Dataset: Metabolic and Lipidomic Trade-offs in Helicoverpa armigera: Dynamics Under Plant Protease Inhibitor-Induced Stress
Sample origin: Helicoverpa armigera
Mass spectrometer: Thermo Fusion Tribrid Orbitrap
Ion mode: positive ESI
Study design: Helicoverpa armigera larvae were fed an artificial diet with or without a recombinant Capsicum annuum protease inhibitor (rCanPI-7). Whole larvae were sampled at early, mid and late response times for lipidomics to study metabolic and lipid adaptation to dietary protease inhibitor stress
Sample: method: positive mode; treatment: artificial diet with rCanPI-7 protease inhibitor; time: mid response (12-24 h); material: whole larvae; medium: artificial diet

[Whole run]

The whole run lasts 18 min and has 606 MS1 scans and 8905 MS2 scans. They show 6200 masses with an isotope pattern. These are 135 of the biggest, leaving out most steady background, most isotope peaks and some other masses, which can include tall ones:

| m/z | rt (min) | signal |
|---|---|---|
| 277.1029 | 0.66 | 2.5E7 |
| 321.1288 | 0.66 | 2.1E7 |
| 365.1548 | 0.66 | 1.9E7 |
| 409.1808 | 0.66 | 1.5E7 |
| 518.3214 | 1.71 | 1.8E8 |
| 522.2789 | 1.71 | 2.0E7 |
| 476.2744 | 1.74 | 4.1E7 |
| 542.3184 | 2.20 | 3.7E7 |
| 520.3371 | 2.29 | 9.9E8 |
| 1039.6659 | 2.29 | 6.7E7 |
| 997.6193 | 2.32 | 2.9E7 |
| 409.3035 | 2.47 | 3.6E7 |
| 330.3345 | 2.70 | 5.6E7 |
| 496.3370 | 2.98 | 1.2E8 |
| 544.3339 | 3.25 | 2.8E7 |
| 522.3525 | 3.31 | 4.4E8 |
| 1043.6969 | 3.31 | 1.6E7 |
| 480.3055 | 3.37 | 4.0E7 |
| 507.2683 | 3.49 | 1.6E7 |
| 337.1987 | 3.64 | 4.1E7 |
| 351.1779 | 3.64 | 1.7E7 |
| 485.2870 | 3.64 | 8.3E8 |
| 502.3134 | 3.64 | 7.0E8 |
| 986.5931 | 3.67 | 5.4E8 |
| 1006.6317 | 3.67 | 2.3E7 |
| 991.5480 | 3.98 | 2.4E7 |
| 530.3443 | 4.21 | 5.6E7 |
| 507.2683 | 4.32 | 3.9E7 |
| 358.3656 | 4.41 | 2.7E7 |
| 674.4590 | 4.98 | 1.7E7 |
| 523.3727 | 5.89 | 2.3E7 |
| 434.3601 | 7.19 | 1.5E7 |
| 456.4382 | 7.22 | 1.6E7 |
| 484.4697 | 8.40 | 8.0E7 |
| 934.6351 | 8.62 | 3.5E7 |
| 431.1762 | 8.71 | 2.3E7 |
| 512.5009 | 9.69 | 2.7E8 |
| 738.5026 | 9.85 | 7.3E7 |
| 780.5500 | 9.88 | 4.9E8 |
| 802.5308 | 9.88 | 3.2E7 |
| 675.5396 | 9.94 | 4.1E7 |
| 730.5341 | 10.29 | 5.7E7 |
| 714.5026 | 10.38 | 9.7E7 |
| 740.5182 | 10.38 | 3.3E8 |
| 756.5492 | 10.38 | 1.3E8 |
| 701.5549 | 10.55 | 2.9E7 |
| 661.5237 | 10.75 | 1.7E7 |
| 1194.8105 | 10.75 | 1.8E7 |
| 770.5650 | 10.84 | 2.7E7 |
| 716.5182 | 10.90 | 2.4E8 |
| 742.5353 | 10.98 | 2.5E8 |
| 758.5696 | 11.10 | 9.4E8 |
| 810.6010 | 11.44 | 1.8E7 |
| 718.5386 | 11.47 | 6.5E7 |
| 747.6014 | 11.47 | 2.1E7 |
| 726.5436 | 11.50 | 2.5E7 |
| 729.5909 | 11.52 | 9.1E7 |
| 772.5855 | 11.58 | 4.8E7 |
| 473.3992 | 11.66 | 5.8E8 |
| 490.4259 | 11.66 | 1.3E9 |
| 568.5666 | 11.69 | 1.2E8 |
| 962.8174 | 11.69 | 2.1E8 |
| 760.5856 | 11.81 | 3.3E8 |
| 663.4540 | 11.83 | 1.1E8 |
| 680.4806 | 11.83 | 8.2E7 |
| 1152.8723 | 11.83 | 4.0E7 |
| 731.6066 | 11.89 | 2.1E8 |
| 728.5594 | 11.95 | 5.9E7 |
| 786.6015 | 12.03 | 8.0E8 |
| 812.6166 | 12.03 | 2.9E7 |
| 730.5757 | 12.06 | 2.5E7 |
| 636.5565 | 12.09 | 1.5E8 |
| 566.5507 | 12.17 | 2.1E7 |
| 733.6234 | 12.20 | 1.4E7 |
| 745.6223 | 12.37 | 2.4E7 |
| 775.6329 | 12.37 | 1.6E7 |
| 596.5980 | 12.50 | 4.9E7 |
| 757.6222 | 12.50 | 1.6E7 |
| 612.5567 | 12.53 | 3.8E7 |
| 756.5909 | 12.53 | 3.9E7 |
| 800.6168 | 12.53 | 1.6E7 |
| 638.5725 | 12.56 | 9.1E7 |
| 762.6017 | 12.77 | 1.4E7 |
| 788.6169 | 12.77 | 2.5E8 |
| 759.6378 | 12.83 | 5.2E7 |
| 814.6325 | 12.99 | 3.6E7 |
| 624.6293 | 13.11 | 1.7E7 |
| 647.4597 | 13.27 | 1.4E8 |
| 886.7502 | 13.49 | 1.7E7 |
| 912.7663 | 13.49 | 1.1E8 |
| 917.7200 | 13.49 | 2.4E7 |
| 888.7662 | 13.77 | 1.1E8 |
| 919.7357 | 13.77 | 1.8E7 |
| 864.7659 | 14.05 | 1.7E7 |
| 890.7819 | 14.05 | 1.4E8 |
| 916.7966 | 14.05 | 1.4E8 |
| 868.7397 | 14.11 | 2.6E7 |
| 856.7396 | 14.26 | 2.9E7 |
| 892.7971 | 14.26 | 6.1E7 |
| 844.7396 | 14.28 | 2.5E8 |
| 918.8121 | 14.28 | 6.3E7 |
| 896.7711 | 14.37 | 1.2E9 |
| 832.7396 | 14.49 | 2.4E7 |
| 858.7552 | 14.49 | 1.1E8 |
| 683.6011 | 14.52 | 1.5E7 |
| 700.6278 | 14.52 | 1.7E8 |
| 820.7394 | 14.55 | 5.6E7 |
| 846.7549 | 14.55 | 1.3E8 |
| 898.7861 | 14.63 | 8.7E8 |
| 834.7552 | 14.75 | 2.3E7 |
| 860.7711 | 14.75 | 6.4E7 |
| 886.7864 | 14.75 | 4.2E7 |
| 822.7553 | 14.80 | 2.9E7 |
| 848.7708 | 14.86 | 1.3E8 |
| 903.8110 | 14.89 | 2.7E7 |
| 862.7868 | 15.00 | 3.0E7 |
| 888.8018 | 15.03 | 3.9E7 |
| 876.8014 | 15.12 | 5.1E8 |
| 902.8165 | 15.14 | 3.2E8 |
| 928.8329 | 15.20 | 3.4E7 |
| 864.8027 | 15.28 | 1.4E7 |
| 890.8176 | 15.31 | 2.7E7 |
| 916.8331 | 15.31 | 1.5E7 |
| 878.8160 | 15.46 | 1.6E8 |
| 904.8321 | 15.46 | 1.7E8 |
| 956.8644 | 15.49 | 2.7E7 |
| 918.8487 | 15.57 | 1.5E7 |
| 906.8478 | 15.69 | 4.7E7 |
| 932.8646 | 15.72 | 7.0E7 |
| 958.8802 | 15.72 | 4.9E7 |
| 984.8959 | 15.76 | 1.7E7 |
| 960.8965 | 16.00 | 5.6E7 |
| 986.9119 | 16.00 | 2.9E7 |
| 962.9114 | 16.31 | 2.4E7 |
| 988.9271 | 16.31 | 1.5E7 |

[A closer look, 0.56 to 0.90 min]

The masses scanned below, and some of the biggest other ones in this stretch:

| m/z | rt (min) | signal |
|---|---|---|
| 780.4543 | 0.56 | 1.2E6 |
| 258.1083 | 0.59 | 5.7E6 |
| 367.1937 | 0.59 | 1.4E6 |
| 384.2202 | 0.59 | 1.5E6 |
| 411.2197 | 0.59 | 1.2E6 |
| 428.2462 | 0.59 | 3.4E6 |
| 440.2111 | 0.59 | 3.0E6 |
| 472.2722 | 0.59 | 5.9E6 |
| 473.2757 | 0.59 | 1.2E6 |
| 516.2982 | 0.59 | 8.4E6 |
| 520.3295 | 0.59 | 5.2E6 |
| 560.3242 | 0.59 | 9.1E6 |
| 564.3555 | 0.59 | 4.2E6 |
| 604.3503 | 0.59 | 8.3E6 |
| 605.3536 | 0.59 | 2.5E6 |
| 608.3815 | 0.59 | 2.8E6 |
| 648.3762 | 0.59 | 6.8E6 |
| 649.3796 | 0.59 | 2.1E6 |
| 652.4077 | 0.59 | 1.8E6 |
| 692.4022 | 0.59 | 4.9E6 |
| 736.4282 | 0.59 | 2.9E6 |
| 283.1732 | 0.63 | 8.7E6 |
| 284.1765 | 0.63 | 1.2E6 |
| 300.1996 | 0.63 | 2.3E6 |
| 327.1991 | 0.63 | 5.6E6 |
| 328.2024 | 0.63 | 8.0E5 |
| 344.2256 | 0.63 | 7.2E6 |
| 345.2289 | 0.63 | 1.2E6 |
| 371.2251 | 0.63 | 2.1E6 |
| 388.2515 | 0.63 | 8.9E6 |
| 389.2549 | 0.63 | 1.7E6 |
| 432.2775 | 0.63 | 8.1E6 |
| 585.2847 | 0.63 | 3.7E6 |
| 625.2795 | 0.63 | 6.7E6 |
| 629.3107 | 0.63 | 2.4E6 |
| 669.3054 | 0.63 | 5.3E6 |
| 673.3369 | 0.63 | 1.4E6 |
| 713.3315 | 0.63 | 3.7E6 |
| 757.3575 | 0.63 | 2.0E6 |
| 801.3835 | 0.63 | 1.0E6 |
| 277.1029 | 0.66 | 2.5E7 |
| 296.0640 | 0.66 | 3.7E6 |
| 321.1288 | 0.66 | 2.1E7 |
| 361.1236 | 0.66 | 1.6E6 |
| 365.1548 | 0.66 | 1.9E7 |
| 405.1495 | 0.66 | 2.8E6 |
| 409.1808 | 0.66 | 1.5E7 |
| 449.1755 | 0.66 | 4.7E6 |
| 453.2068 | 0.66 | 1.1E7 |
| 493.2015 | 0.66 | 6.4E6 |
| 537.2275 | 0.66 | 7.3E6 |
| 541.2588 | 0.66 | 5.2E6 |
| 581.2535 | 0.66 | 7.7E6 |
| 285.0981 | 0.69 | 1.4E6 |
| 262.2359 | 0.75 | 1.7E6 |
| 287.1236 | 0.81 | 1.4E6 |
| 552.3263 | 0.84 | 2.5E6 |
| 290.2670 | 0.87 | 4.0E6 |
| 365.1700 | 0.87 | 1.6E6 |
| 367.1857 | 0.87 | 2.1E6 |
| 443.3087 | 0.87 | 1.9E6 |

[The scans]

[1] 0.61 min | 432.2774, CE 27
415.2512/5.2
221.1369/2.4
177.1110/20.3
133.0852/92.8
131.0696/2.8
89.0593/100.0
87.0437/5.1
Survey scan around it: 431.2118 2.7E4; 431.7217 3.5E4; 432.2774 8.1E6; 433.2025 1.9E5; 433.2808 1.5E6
[M+NH4]+ of C18H38O10, probably Nonaethylene glycol, OCCOCCOCCOCCOCCOCCOCCOCCOCCO. Class: Organooxygen compounds.
Candidates for C18H38O10 [M+NH4]+, with the chance of each: Nonaethylene glycol, OCCOCCOCCOCCOCCOCCOCCOCCOCCO, p=0.88 | other, p=0.12
Assigned peaks: 87.0437 C4H7O2+ | 89.0593 C4H9O2+ (*CCOCCO) | 133.0852 C6H13O3+ (*CCOCCOCCO) | 177.1110 C8H17O4+ (*CCOCCOCCOCCO) | 415.2512 C18H39O10+ (loss of NH3)

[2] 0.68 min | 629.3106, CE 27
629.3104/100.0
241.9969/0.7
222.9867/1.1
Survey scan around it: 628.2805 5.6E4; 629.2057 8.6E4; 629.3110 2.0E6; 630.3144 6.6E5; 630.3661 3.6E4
Best ion formula, uncertain: C26H54KO14+. Another ion of the same compound would help confirm this.

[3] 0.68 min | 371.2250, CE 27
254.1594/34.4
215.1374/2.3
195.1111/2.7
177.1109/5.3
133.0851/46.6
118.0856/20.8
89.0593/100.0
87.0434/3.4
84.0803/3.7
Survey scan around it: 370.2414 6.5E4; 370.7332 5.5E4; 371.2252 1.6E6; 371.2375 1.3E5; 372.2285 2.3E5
[M+H]+ of C16H34O9, probably Octaethylene glycol, OCCOCCOCCOCCOCCOCCOCCOCCO. Class: Organooxygen compounds.
Candidates for C16H34O9 [M+H]+, with the chance of each: Octaethylene glycol, OCCOCCOCCOCCOCCOCCOCCOCCO, p=0.88 | other, p=0.12
Assigned peaks: 89.0593 C4H9O2+ (*CCOCCO) | 133.0851 C6H13O3+ (*CCOCCOCCO) | 177.1109 C8H17O4+ (*CCOCCOCCOCCO)

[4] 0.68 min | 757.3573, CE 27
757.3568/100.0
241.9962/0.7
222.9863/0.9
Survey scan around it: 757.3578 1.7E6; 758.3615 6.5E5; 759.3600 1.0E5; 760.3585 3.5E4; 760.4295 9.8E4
Best ion formula, uncertain: C32H62KO17+. Another ion of the same compound would help confirm this.

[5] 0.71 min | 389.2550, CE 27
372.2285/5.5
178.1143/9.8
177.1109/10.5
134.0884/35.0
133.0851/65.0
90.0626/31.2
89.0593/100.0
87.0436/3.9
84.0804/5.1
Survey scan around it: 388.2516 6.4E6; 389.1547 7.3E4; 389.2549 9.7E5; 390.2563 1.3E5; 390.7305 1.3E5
[M+NH4]+ of C16H34O9, probably Octaethylene glycol, OCCOCCOCCOCCOCCOCCOCCOCCO. The selected precursor is its M+1 isotope peak.

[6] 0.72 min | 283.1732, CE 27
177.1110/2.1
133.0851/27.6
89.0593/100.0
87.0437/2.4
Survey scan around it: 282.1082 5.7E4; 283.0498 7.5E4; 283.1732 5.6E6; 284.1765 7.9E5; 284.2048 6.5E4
Best ion formula, uncertain: C12H27O7+. May be an in-source fragment.
Assigned peaks: 89.0593 C4H9O2+ | 133.0851 C6H13O3+

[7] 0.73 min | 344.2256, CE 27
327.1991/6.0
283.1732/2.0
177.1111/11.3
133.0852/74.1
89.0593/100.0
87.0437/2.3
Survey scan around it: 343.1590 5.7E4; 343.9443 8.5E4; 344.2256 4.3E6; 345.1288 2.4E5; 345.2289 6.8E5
C14H30O8, seen as [M+NH4]+; assigned to heptaethylene glycol, OCCOCCOCCOCCOCCOCCOCCO. Class: Organooxygen compounds.
Candidates for C14H30O8 [M+NH4]+, with the chance of each: heptaethylene glycol, OCCOCCOCCOCCOCCOCCOCCO, p=0.96 | other, p=0.04
Assigned peaks: 89.0593 C4H9O2+ (*CCOCCO) | 133.0852 C6H13O3+ (*CCOCCOCCO) | 177.1111 C8H17O4+ (*CCOCCOCCOCCO) | 327.1991 C14H31O8+ (loss of NH3)

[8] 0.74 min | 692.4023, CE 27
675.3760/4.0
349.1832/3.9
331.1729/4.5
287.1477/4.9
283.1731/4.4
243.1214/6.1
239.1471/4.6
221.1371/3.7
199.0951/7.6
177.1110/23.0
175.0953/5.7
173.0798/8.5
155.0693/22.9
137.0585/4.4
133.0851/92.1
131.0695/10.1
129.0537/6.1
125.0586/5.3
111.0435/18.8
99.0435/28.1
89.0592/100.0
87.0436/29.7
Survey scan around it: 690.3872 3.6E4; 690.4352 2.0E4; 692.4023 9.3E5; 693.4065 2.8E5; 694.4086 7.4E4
C30H62NO16+; most likely C30H58O16 as [M+NH4]+. No structure assigned.
Assigned peaks: 87.0436 C4H7O2+ | 89.0592 C4H9O2+ | 99.0435 C5H7O2+ | 111.0435 C6H7O2+ | 125.0586 C7H9O2+ | 129.0537 C6H9O3+ | 131.0695 C6H11O3+ | 133.0851 C6H13O3+ | 137.0585 C8H9O2+ | 155.0693 C8H11O3+ | 173.0798 C8H13O4+ | 175.0953 C8H15O4+ | 177.1110 C8H17O4+ | 199.0951 C10H15O4+ | 239.1471 C10H23O6+ | 243.1214 C12H19O5+ | 283.1731 C12H27O7+ | 287.1477 C14H23O6+ | 331.1729 C16H27O7+ | 675.3760 C30H59O16+ (loss of NH3)

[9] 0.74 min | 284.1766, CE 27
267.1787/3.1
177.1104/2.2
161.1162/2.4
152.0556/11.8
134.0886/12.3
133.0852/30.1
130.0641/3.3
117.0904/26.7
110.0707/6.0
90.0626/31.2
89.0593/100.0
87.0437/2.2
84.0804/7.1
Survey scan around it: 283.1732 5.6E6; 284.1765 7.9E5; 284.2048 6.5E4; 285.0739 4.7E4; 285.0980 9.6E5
Best ion formula, uncertain: C12H27O7+. The selected precursor is its M+1 isotope peak.

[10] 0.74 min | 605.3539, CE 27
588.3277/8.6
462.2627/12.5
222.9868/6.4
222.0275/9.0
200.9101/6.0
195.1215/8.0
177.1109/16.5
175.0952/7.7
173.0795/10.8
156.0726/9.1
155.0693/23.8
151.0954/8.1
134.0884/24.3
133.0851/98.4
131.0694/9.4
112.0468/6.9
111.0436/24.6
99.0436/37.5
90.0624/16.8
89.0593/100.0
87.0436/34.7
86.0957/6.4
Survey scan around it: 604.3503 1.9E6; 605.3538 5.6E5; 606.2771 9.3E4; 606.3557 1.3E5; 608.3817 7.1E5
C26H54NO14+; most likely C26H50O14 as [M+NH4]+. No structure assigned. The selected precursor is its M+1 isotope peak.

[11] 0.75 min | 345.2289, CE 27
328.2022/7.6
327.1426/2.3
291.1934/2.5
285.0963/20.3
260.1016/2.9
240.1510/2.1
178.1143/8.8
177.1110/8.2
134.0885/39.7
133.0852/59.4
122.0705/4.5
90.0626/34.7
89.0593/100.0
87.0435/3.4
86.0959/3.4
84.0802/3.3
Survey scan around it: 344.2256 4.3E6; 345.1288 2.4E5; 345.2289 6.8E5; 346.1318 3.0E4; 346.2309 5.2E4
[M+NH4]+ of C14H30O8, probably heptaethylene glycol, OCCOCCOCCOCCOCCOCCOCCO. Class: Organooxygen compounds. The selected precursor is its M+1 isotope peak.

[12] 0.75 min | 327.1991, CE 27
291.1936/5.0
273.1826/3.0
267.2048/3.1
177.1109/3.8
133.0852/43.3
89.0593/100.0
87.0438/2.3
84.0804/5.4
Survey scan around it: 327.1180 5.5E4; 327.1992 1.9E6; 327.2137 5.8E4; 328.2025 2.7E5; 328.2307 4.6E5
Comes out with scan 7, and together they fit one molecule, C14H30O8, as [M+NH4]+ there and [M+H]+ here. C14H30O8, seen as [M+H]+; assigned to heptaethylene glycol, OCCOCCOCCOCCOCCOCCOCCO. Class: Organooxygen compounds.
Candidates for C14H30O8 [M+H]+, with the chance of each: heptaethylene glycol, OCCOCCOCCOCCOCCOCCOCCO, p=0.95 | other, p=0.05
Assigned peaks: 89.0593 C4H9O2+ (*CCOCCO) | 133.0852 C6H13O3+ (*CCOCCOCCO)

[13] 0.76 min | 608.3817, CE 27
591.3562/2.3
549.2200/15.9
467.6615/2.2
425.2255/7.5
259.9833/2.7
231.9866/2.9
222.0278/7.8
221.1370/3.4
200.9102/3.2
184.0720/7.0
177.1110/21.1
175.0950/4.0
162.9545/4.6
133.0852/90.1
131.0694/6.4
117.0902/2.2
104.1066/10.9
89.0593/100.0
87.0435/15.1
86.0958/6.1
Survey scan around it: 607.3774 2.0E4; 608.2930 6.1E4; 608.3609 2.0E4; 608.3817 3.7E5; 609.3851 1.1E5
Ion formula C26H58NO14+; adduct and structure open. Class: Organooxygen compounds.
Assigned peaks: 87.0435 C4H7O2+ | 89.0593 C4H9O2+ | 131.0694 C6H11O3+ | 133.0852 C6H13O3+ | 175.0950 C8H15O4+ | 177.1110 C8H17O4+

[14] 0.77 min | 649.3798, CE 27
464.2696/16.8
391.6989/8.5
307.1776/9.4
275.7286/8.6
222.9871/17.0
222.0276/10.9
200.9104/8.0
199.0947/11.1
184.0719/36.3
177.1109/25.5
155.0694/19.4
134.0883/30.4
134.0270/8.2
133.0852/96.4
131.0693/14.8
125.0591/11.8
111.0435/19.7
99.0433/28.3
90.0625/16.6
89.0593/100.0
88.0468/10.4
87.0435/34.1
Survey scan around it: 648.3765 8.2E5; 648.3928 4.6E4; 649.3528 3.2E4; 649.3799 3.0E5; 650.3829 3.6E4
By mass alone: 89.0593 C4H9O2+, 87.0435 C4H7O2+.

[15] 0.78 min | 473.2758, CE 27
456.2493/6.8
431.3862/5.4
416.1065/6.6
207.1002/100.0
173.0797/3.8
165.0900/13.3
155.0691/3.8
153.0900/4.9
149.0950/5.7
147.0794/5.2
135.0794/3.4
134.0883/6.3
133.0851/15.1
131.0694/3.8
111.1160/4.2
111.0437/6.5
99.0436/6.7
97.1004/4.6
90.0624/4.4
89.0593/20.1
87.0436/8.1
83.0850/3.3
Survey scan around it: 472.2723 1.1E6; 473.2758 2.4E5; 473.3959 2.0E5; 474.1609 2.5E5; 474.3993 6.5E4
Best ion formula, uncertain: C20H42NO11+. The selected precursor is its M+1 isotope peak. The spectrum may be mixed.

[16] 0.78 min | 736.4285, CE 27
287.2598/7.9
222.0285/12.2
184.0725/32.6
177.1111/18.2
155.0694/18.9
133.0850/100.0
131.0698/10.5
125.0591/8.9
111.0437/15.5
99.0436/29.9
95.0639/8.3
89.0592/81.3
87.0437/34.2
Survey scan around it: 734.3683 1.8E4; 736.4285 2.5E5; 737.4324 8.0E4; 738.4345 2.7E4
Candidate ion formulas, none certain: C39H62NO12+, score 0.14. By mass alone: 89.0592 C4H9O2+, 87.0437 C4H7O2+.

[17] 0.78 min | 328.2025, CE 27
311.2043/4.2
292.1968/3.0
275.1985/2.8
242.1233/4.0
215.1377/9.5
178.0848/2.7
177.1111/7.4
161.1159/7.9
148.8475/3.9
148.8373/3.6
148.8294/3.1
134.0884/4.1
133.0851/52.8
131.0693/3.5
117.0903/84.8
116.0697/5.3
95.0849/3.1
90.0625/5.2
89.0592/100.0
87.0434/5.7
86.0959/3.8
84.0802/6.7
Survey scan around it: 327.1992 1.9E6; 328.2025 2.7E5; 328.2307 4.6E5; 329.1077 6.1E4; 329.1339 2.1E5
Tentatively heptaethylene glycol, OCCOCCOCCOCCOCCOCCOCCO (C14H30O8, [M+H]+). The selected precursor is its M+1 isotope peak. The spectrum may be mixed.

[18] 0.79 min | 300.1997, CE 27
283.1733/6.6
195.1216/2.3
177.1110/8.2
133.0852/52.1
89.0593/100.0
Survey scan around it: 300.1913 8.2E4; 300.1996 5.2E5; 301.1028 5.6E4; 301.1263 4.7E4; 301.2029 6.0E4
Elutes with scan 6, and together they fit one molecule, C12H26O7, as [M+H]+ there and [M+NH4]+ here. C12H26O7, seen as [M+NH4]+; assigned to Hexaethylene glycol, OCCOCCOCCOCCOCCOCCO. Class: Organooxygen compounds.
Candidates for C12H26O7 [M+NH4]+, with the chance of each: Hexaethylene glycol, OCCOCCOCCOCCOCCOCCO, p=0.94 | other, p=0.06
Assigned peaks: 89.0593 C4H9O2+ (*CCOCCO) | 133.0852 C6H13O3+ (*CCOCCOCCO) | 283.1733 C12H27O7+ (loss of NH3)

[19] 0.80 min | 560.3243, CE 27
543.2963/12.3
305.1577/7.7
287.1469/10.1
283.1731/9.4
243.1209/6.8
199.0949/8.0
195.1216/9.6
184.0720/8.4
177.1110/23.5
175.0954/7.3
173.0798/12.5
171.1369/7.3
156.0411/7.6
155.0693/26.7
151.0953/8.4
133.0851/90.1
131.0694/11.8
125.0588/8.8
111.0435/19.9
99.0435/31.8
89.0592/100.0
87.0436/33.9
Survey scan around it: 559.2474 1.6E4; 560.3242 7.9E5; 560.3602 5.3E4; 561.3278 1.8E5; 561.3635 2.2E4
C24H50NO13+; most likely C24H46O13 as [M+NH4]+. No structure assigned.
Assigned peaks: 87.0436 C4H7O2+ | 89.0592 C4H9O2+ | 99.0435 C5H7O2+ | 111.0435 C6H7O2+ | 125.0588 C7H9O2+ | 131.0694 C6H11O3+ | 133.0851 C6H13O3+ | 151.0953 C6H15O4+ | 155.0693 C8H11O3+ | 171.1369 C10H19O2+ | 173.0798 C8H13O4+ | 175.0954 C8H15O4+ | 177.1110 C8H17O4+ | 195.1216 C8H19O5+ | 199.0949 C10H15O4+ | 243.1209 C12H19O5+ | 283.1731 C12H27O7+ | 287.1469 C14H23O6+ | 305.1577 C14H25O7+ | 543.2963 C24H47O13+ (loss of NH3)

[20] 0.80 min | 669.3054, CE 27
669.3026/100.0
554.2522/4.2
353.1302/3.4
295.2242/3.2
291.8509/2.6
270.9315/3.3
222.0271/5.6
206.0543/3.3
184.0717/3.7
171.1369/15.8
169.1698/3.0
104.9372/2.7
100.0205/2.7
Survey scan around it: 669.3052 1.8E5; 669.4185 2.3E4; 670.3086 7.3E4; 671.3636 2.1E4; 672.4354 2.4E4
C28H54KO15+; most likely C28H54O15 as [M+K]+. No structure assigned. Another ion of the same compound would help confirm this.
Assigned peaks: 171.1369 C10H19O2+ | 295.2242 C18H31O3+ | 669.3026 precursor

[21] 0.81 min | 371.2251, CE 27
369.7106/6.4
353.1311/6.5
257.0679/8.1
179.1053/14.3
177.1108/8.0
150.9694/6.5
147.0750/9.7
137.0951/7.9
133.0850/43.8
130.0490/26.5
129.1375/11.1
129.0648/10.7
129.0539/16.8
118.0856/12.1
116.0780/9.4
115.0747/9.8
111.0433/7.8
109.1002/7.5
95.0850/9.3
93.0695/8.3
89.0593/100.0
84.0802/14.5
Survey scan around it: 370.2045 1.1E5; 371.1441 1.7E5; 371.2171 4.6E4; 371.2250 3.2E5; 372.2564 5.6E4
By mass alone: 147.0750 C5H11N2O3+, 129.1375 C7H17N2+, 118.0856 C5H12NO2+, 95.0850 C7H11+, 93.0695 C7H9+, 89.0593 C4H9O2+, 84.0802 C5H10N+. The spectrum may be mixed.

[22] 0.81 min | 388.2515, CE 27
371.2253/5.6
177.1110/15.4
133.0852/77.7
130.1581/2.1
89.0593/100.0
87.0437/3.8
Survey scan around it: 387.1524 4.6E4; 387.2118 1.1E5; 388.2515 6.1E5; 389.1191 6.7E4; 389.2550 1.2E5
Elutes with scan 3, and the two masses fit one molecule, C16H34O9, as [M+H]+ there and [M+NH4]+ here. [M+NH4]+ of C16H34O9, probably Octaethylene glycol, OCCOCCOCCOCCOCCOCCOCCOCCO. Class: Organooxygen compounds.
Candidates for C16H34O9 [M+NH4]+, with the chance of each: Octaethylene glycol, OCCOCCOCCOCCOCCOCCOCCOCCO, p=0.89 | other, p=0.11
Assigned peaks: 89.0593 C4H9O2+ (*CCOCCO) | 133.0852 C6H13O3+ (*CCOCCOCCO) | 177.1110 C8H17O4+ (*CCOCCOCCOCCO) | 371.2253 C16H35O9+ (loss of NH3)

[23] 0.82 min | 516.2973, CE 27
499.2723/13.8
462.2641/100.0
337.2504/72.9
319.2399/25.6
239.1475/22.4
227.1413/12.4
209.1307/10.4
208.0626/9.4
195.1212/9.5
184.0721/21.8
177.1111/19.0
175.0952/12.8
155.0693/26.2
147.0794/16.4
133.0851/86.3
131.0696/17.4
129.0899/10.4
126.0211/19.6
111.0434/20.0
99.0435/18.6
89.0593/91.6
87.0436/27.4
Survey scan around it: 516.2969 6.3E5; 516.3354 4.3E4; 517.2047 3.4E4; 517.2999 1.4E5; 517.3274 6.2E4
Best ion formula, uncertain: C26H46NO7S+. Class: Steroids and steroid derivatives.
Candidates for C26H45NO7S [M+H]+, with the chance of each: CC(CCC(=O)NCCS(=O)(=O)O)C1CCC2C3(O)CCC4CC(O)CCC4(C)C3CC(O)C12C, p=0.10 | CC(CCC(=O)NCCS(=O)(=O)O)C1CCC2C3CC(O)C4CC(O)CCC4(C)C3CC(O)C12C, p=0.03 | other, p=0.87
Assigned peaks: 87.0436 C4H7O2+ | 99.0435 C5H7O2+ | 111.0434 C6H7O2+ | 126.0211 C2H8NO3S+ | 129.0899 C7H13O2+ | 131.0696 C6H11O3+ | 147.0794 C10H11O+ | 155.0693 C8H11O3+ | 175.0952 C8H15O4+ | 195.1212 C8H19O5+ | 208.0626 C7H14NO4S+ | 209.1307 C16H17+ | 227.1413 C16H19O+ | 239.1475 C10H23O6+ | 319.2399 C24H31+ | 337.2504 C24H33O+ | 462.2641 C26H40NO4S+ (loss of 3 H2O) | 499.2723 C26H43O7S+ (loss of NH3)

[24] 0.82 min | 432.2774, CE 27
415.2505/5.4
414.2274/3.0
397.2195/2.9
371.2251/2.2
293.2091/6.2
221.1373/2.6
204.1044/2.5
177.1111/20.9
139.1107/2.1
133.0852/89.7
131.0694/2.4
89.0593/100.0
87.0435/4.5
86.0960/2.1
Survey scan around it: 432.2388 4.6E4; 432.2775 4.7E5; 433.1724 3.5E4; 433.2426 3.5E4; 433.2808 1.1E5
[M+NH4]+ of C18H38O10, probably Nonaethylene glycol, OCCOCCOCCOCCOCCOCCOCCOCCOCCO. Class: Organooxygen compounds.
Candidates for C18H38O10 [M+NH4]+, with the chance of each: Nonaethylene glycol, OCCOCCOCCOCCOCCOCCOCCOCCOCCO, p=0.87 | other, p=0.13
Assigned peaks: 87.0435 C4H7O2+ | 89.0593 C4H9O2+ (*CCOCCO) | 133.0852 C6H13O3+ (*CCOCCOCCO) | 177.1111 C8H17O4+ (*CCOCCOCCOCCO) | 415.2505 C18H39O10+ (loss of NH3)

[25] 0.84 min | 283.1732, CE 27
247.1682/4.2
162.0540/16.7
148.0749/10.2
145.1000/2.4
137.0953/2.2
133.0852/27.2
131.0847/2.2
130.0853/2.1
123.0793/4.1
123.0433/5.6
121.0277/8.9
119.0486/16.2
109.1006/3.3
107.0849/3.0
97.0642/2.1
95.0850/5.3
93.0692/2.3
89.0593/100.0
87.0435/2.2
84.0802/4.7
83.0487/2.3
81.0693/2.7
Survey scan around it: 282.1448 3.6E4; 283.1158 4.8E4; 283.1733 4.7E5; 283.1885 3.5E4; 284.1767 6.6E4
Elutes with scan 18, and together they fit one molecule, C12H26O7, as [M+NH4]+ there and [M+H]+ here. Tentatively Hexaethylene glycol, OCCOCCOCCOCCOCCOCCO (C12H26O7, [M+H]+).
Candidates for C12H26O7 [M+H]+, with the chance of each: Hexaethylene glycol, OCCOCCOCCOCCOCCOCCO, p=0.58 | other, p=0.42
Assigned peaks: 89.0593 C4H9O2+ | 95.0850 C7H11+ | 119.0486 C8H7O+ | 121.0277 C7H5O2+ | 123.0433 C7H7O2+ | 123.0793 C8H11O+ | 133.0852 C6H13O3+

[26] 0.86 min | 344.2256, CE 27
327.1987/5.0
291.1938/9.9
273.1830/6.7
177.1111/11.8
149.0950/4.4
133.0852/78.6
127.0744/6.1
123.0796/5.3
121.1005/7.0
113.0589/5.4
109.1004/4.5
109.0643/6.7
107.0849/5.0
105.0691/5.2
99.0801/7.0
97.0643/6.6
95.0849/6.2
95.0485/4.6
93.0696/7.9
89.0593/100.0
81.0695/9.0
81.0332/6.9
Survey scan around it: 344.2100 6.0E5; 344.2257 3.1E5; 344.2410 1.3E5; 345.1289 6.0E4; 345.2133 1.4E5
Tentatively heptaethylene glycol, OCCOCCOCCOCCOCCOCCOCCO (C14H30O8, [M+NH4]+). The spectrum may be mixed.
Candidates for C14H30O8 [M+NH4]+, with the chance of each: heptaethylene glycol, OCCOCCOCCOCCOCCOCCOCCO, p=0.58 | other, p=0.42
Assigned peaks: 81.0332 C5H5O+ | 81.0695 C6H9+ | 89.0593 C4H9O2+ | 93.0696 C7H9+ | 95.0485 C6H7O+ | 95.0849 C7H11+ | 97.0643 C6H9O+ | 99.0801 C6H11O+ | 105.0691 C8H9+ | 107.0849 C8H11+ | 109.0643 C7H9O+ | 109.1004 C8H13+ | 113.0589 C6H9O2+ | 121.1005 C9H13+ | 123.0796 C8H11O+ | 127.0744 C7H11O2+ | 133.0852 C6H13O3+ | 149.0950 C10H13O+ | 177.1111 C8H17O4+ | 327.1987 C14H31O8+ (loss of NH3)

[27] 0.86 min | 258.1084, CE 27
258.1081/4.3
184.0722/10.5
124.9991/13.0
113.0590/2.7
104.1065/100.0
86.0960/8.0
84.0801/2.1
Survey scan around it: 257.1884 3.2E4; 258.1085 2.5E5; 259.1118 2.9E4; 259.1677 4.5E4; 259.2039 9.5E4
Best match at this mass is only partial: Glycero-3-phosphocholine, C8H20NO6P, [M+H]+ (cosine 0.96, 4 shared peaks). Candidate ion formulas, none certain: C10H16N3O5+, score 0.65. Top candidate: [M+H]+ of C10H15N3O5. By mass alone: 104.1065 C5H14NO+, 86.0960 C5H12N+.

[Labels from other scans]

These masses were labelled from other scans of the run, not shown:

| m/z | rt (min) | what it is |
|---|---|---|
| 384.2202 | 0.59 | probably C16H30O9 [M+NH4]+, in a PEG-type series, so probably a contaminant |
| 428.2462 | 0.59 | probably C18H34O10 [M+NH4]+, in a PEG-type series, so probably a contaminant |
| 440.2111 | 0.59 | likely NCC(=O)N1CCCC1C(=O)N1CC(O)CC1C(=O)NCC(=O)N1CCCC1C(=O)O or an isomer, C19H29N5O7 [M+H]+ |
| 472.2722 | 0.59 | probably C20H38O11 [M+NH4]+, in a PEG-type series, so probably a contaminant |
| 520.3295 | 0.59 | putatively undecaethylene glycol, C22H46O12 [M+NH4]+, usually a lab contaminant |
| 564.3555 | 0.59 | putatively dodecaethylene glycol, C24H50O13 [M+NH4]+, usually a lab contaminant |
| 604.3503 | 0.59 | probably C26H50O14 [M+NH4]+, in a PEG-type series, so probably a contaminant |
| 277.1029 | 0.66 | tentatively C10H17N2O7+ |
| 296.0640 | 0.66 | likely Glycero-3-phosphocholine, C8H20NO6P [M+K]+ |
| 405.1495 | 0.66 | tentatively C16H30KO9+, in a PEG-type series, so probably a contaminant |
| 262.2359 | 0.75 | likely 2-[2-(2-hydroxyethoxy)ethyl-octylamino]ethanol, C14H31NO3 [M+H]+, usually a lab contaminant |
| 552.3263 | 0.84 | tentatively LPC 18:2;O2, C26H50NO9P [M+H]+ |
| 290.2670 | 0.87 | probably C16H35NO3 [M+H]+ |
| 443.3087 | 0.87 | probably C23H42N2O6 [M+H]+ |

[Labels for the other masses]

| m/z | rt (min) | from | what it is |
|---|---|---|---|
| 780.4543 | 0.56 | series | probably an ethoxylated polymer, in a series with steps of C2H4O |
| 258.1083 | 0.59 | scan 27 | unlabelled |
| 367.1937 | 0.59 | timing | probably [M+H]+ of the molecule that gives 384.2202 (C16H30O9), in a PEG-type series, so probably a contaminant |
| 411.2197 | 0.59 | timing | probably [M+H]+ of the molecule that gives 428.2462 (C18H34O10), in a PEG-type series, so probably a contaminant |
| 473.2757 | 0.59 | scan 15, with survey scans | probably an isotope peak of 472.2722 |
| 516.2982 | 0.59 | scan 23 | tentatively C26H46NO7S+, in a PEG-type series, so probably a contaminant |
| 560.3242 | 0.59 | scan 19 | probably C24H46O13 [M+NH4]+, in a PEG-type series, so probably a contaminant |
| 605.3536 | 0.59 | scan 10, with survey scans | probably an isotope peak of 604.3503 |
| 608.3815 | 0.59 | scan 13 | C26H58NO14+, in a PEG-type series, so probably a contaminant |
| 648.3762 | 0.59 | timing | probably [M+NH4]+ of the molecule that gives 669.3054 (C28H54O15), in a PEG-type series, so probably a contaminant |
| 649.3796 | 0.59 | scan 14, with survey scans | probably an isotope peak of 648.3762 |
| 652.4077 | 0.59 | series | probably an ethoxylated polymer, in a series with steps of C2H4O |
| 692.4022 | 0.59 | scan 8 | probably C30H58O16 [M+NH4]+, in a PEG-type series, so probably a contaminant |
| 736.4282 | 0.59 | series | probably an ethoxylated polymer, in a series with steps of C2H4O |
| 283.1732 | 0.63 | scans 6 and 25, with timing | probably [M+H]+ of the molecule that gives 300.1996 (Hexaethylene glycol), usually a lab contaminant |
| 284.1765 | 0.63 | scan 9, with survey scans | probably an isotope peak of 283.1732 |
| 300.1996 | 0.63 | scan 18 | Hexaethylene glycol, C12H26O7 [M+NH4]+, usually a lab contaminant |
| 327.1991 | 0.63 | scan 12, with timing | probably [M+H]+ of the molecule that gives 344.2256 (heptaethylene glycol), usually a lab contaminant |
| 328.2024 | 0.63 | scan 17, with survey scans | probably an isotope peak of 327.1991 |
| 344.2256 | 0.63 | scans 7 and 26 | heptaethylene glycol, C14H30O8 [M+NH4]+, usually a lab contaminant |
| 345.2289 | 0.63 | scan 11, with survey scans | probably an isotope peak of 344.2256 |
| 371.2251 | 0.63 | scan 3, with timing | probably [M+H]+ of the molecule that gives 388.2515 (likely Octaethylene glycol), usually a lab contaminant |
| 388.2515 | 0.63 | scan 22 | likely Octaethylene glycol, C16H34O9 [M+NH4]+, usually a lab contaminant |
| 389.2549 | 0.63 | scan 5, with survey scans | probably an isotope peak of 388.2515 |
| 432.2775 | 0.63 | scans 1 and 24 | likely Nonaethylene glycol, C18H38O10 [M+NH4]+, usually a lab contaminant |
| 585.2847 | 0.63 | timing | probably [M+K]+ of the molecule that gives 564.3555 (putatively dodecaethylene glycol), usually a lab contaminant |
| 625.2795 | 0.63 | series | probably an ethoxylated polymer, in a series with steps of C2H4O |
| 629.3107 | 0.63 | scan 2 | tentatively C26H54KO14+, in a PEG-type series, so probably a contaminant |
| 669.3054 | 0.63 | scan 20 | probably C28H54O15 [M+K]+, in a PEG-type series, so probably a contaminant |
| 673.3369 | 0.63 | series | probably an ethoxylated polymer, in a series with steps of C2H4O |
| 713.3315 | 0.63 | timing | probably [M+K]+ of the molecule that gives 692.4022 (C30H58O16), in a PEG-type series, so probably a contaminant |
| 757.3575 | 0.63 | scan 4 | tentatively C32H62KO17+, in a PEG-type series, so probably a contaminant |
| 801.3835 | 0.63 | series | probably an ethoxylated polymer, in a series with steps of C2H4O |
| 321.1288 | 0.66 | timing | probably [M+K]+ of the molecule that gives 300.1996 (Hexaethylene glycol), usually a lab contaminant |
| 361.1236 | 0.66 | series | probably an ethoxylated polymer, in a series with steps of C2H4O |
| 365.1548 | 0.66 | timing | probably [M+K]+ of the molecule that gives 344.2256 (heptaethylene glycol), usually a lab contaminant |
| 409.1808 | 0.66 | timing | probably [M+K]+ of the molecule that gives 388.2515 (likely Octaethylene glycol), usually a lab contaminant |
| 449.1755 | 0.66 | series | probably an ethoxylated polymer, in a series with steps of C2H4O |
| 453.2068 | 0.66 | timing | probably [M+K]+ of the molecule that gives 432.2775 (likely Nonaethylene glycol), usually a lab contaminant |
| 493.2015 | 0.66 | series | probably an ethoxylated polymer, in a series with steps of C2H4O |
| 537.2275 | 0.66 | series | probably an ethoxylated polymer, in a series with steps of C2H4O |
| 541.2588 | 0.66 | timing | probably [M+K]+ of the molecule that gives 520.3295 (putatively undecaethylene glycol), usually a lab contaminant |
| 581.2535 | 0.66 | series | probably an ethoxylated polymer, in a series with steps of C2H4O |
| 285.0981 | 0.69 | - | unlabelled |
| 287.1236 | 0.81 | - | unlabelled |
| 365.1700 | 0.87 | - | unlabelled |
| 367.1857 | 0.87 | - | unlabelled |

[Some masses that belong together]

- At 0.59 min, 2 masses probably come from one molecule, putatively undecaethylene glycol (C22H46O12), usually a lab contaminant: 520.3295 [M+NH4]+ and 541.2588 [M+K]+.
- At 0.59 min, 2 masses probably come from one molecule, putatively dodecaethylene glycol (C24H50O13), usually a lab contaminant: 564.3555 [M+NH4]+ and 585.2847 [M+K]+.
- At 0.59 min, 2 masses probably come from one molecule, C30H58O16, in a PEG-type series, so probably a contaminant: 692.4022 [M+NH4]+ and 713.3315 [M+K]+.
- At 0.59 min, 2 masses probably come from one molecule, C18H34O10, in a PEG-type series, so probably a contaminant: 428.2462 [M+NH4]+ and 411.2197 [M+H]+.
- At 0.59 min, 2 masses probably come from one molecule, C16H30O9, in a PEG-type series, so probably a contaminant: 384.2202 [M+NH4]+ and 367.1937 [M+H]+.
- At 0.63 min, 3 masses probably come from one molecule, likely Octaethylene glycol (C16H34O9), usually a lab contaminant: 388.2515 [M+NH4]+, 371.2251 [M+H]+ and 409.1808 [M+K]+.
- At 0.63 min, 2 masses probably come from one molecule, likely Nonaethylene glycol (C18H38O10), usually a lab contaminant: 432.2775 [M+NH4]+ and 453.2068 [M+K]+.
- At 0.63 min, 3 masses probably come from one molecule, heptaethylene glycol (C14H30O8), usually a lab contaminant: 344.2256 [M+NH4]+, 327.1991 [M+H]+ and 365.1548 [M+K]+.
- At 0.63 min, 3 masses probably come from one molecule, Hexaethylene glycol (C12H26O7), usually a lab contaminant: 300.1996 [M+NH4]+, 283.1732 [M+H]+ and 321.1288 [M+K]+.
- At 0.63 min, 2 masses probably come from one molecule, C28H54O15, in a PEG-type series, so probably a contaminant: 669.3054 [M+K]+ and 648.3762 [M+NH4]+.